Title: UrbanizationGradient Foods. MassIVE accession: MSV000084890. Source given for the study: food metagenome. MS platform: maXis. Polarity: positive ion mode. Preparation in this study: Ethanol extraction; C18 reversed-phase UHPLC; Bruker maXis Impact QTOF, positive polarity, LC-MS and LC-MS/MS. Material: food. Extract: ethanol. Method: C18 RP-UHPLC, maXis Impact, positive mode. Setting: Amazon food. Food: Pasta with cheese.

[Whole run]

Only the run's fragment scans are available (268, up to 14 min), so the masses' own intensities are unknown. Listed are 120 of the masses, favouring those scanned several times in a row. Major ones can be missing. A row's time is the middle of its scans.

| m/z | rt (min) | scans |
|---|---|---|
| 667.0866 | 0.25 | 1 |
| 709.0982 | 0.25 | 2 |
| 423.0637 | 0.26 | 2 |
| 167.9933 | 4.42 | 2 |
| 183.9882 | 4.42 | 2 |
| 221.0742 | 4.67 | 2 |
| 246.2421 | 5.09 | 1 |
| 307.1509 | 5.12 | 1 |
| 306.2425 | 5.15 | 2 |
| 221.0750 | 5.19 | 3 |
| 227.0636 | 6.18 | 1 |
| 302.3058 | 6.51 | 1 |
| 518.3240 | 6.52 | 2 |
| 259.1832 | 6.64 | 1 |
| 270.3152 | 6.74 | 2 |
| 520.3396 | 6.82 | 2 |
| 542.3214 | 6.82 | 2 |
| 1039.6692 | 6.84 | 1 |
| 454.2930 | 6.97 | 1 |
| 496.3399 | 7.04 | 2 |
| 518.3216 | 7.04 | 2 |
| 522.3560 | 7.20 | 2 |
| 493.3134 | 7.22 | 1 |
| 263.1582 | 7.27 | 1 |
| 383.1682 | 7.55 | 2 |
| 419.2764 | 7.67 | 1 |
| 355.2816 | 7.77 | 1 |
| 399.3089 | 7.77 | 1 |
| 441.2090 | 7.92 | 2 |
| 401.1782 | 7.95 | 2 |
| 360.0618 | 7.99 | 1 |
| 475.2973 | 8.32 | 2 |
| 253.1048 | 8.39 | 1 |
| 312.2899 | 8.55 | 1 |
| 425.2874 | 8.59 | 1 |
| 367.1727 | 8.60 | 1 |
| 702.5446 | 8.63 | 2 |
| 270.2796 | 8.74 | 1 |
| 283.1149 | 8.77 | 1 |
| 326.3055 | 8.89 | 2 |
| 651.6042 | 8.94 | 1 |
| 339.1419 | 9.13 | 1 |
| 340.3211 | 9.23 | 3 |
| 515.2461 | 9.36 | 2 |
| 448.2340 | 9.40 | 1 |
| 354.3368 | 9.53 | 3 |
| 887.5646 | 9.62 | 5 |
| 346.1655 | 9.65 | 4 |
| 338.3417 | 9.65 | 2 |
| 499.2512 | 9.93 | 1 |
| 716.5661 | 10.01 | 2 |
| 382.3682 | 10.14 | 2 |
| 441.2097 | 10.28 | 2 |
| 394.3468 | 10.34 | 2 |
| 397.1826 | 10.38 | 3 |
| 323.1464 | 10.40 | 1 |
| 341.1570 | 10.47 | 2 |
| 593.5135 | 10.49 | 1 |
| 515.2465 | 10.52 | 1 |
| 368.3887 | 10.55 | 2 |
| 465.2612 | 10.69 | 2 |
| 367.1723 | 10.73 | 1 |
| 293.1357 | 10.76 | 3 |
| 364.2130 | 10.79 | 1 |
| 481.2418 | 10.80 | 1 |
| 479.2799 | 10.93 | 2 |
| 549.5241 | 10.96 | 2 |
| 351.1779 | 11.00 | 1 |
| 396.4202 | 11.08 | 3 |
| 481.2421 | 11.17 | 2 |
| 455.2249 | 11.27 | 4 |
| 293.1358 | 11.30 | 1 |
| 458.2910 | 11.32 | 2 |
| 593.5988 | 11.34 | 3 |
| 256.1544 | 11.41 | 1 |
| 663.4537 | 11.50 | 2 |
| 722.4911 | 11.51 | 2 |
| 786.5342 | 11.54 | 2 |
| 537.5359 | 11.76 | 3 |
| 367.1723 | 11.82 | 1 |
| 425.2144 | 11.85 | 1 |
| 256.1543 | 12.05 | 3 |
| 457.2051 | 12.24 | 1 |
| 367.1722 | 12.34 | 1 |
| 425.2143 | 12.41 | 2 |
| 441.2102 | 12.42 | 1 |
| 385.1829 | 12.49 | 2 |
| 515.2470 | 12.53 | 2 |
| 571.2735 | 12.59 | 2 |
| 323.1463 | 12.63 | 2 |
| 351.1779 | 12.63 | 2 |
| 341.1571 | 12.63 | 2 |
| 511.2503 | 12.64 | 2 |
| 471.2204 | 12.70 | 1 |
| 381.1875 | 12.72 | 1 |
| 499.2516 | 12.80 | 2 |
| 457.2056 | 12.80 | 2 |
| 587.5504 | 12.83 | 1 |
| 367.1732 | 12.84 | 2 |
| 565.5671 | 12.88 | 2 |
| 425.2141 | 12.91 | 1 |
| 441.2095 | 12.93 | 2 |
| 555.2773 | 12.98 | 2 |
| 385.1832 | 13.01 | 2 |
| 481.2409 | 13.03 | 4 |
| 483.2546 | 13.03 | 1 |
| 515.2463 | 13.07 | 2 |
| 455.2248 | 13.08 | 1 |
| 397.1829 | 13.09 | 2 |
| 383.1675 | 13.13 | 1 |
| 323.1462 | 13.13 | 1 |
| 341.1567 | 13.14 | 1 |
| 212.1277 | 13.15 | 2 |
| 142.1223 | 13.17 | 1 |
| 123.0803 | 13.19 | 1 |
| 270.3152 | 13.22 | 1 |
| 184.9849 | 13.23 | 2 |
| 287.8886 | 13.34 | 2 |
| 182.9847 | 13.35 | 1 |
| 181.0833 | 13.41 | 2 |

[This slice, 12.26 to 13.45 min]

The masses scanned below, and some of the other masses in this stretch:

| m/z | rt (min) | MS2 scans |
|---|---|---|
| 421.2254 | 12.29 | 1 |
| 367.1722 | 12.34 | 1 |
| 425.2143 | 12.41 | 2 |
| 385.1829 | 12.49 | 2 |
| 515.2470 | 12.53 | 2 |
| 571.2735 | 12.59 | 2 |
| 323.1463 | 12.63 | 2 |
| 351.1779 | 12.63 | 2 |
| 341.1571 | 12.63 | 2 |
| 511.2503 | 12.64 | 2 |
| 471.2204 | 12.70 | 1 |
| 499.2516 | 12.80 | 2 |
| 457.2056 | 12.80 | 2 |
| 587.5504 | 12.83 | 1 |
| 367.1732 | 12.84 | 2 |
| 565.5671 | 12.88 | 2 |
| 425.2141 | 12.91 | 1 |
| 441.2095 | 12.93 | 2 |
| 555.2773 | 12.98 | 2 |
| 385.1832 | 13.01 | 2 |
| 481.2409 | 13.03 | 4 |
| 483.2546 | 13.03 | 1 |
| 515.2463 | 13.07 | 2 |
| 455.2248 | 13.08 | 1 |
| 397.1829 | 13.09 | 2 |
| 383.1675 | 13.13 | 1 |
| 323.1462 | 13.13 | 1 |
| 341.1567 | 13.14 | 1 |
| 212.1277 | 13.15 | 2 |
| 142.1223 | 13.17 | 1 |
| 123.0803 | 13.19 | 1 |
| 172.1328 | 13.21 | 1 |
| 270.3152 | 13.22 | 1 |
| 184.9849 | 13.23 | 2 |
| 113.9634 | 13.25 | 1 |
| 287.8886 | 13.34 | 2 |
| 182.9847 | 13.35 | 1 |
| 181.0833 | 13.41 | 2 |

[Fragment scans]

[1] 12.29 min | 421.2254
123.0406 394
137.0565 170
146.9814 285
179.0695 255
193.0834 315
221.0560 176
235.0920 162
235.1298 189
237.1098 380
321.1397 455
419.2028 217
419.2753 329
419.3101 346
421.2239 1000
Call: Best ion formula, uncertain: C18H38NaO7S+. The call may need more than this one scan.

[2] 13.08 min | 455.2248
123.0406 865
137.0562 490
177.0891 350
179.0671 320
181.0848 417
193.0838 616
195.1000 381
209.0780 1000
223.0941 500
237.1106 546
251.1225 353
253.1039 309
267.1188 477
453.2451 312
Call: C21H36NaO9+; most likely C21H36O9 as [M+Na]+. No structure assigned. Estimated probability 0.89.
Peaks: 177.0891 = C9H14NaO2+; 223.0941 = C10H16NaO4+; 253.1039 = C11H18NaO5+; 267.1188 = C12H20NaO5+ (C9H16O4 lost)

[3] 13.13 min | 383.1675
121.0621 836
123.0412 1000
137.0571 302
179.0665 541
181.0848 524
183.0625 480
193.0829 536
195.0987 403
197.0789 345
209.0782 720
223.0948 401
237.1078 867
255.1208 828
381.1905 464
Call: C17H28NaO8+; most likely C17H28O8 as [M+Na]+. No structure assigned. Estimated probability 0.80.
Peaks: 121.0621 = C6H10NaO+; 183.0625 = C7H12NaO4+

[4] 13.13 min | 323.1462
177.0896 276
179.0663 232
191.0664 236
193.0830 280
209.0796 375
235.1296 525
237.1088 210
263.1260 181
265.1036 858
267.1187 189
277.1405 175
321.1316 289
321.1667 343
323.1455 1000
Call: Best ion formula, uncertain: C15H24NaO6+. A better scan would help confirm this. Estimated probability 0.69.
Peaks: 177.0896 = C11H13O2+; 191.0664 = C9H12NaO3+ (C6H12O3 lost); 235.1296 = C12H20NaO3+ (C3H4O3 lost); 263.1260 = C13H20NaO4+ (C2H4O2 lost); 265.1036 = C12H18NaO5+ (C3H6O lost); 267.1187 = C12H20NaO5+ (C3H4O lost); 277.1405 = C14H22NaO4+ (CH2O2 lost); 323.1455 = C15H24NaO6+ precursor

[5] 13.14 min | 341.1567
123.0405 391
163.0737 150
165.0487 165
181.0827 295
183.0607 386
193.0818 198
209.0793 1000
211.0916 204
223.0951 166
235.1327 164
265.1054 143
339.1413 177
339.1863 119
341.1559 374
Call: Best ion formula, uncertain: C15H26NaO7+. Another ion of the same compound would help confirm this.

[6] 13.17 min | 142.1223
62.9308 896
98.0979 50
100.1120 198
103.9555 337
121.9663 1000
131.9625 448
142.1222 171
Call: Best ion formula, uncertain: C8H16NO+. A better scan would help confirm this. Some main peaks are unassigned, so the spectrum may be mixed.

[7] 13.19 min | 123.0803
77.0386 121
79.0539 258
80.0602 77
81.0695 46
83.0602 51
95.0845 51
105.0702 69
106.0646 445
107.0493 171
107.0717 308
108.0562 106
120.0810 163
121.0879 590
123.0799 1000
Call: Losses from the precursor: H2O to 105.0702, C2H6O to 77.0386. By mass alone: 107.0493 C7H7O+, 105.0702 C8H9+, 95.0845 C7H11+, 83.0602 C4H7N2+, 81.0695 C6H9+, 79.0539 C6H7+, 77.0386 C6H5+.

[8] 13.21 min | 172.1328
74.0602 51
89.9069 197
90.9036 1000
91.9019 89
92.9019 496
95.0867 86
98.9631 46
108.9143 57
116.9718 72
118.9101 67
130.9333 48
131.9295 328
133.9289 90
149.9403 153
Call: Best ion formula, uncertain: C9H18NO2+. Some main peaks are unassigned, so the spectrum may be mixed.

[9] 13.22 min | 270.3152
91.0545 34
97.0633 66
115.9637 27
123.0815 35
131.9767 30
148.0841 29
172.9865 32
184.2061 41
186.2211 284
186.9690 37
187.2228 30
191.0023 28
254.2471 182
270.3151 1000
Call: Composition C18H40N+; not identified further.

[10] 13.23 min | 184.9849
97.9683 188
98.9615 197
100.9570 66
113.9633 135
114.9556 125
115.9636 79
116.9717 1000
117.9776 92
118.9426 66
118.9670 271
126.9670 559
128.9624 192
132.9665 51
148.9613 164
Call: Likely inorganic or metal-containing ion. Estimated probability 0.80.

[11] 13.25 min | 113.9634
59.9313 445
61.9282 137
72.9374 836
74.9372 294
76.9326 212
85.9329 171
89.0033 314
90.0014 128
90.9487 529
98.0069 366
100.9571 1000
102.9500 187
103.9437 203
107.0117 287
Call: Likely inorganic or metal-containing ion. Estimated probability 0.80.

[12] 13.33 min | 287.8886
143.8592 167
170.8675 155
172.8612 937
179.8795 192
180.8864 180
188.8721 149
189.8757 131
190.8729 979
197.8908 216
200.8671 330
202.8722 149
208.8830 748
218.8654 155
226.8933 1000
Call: Likely inorganic or metal-containing ion. Estimated probability 0.80.

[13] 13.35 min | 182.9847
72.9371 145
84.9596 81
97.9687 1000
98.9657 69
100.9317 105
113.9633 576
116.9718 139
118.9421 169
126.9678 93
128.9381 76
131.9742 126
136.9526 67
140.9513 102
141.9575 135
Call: Likely inorganic or metal-containing ion. Estimated probability 0.80.

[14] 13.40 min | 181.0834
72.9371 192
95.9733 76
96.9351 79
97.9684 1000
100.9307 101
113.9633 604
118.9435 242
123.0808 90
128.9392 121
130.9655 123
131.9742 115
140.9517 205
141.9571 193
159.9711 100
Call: Likely inorganic or metal-containing ion. Estimated probability 0.80.

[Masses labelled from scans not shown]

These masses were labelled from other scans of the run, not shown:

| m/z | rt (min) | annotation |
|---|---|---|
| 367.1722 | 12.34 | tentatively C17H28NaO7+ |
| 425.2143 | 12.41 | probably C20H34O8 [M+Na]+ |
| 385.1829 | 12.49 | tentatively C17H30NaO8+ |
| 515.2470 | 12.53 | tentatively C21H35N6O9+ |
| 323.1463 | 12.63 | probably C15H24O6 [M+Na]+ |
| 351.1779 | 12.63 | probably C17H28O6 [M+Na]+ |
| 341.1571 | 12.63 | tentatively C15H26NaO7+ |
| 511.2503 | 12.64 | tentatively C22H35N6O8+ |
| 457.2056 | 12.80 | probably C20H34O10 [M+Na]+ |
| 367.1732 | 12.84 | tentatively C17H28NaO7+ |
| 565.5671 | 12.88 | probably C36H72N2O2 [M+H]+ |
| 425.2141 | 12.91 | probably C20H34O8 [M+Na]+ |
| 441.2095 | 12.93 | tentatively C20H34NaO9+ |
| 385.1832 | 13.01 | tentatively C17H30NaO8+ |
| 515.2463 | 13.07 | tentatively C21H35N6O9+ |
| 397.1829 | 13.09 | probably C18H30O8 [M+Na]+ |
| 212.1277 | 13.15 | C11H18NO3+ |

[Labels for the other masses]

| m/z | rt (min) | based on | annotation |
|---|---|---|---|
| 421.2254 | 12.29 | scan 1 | tentatively C18H38NaO7S+ |
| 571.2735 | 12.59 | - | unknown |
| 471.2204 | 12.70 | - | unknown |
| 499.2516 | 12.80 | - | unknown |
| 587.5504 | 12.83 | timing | probably [M+Na]+ of the molecule that gives 565.5671 (C36H72N2O2) |
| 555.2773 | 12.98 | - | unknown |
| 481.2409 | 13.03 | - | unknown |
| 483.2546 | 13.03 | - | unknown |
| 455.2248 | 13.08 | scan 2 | probably C21H36O9 [M+Na]+ |
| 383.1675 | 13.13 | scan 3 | probably C17H28O8 [M+Na]+ |
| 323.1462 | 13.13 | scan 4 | tentatively C15H24NaO6+ |
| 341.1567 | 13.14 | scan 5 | tentatively C15H26NaO7+ |
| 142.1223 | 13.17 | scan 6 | tentatively C8H16NO+ (the spectrum may be mixed) |
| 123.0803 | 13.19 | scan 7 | unknown |
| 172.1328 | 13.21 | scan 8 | tentatively C9H18NO2+ (the spectrum may be mixed) |
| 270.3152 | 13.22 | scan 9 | probably C18H40N+ |
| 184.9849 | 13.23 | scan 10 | probably an inorganic or metal-containing ion |
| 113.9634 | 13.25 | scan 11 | probably an inorganic or metal-containing ion |
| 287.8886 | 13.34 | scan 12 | probably an inorganic or metal-containing ion |
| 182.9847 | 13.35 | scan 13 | probably an inorganic or metal-containing ion |
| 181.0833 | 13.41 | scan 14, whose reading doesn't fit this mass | unknown |

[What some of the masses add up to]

- At 12.88 min, 2 masses probably come from one molecule, C36H72N2O2: 565.5671 [M+H]+ and 587.5504 [M+Na]+.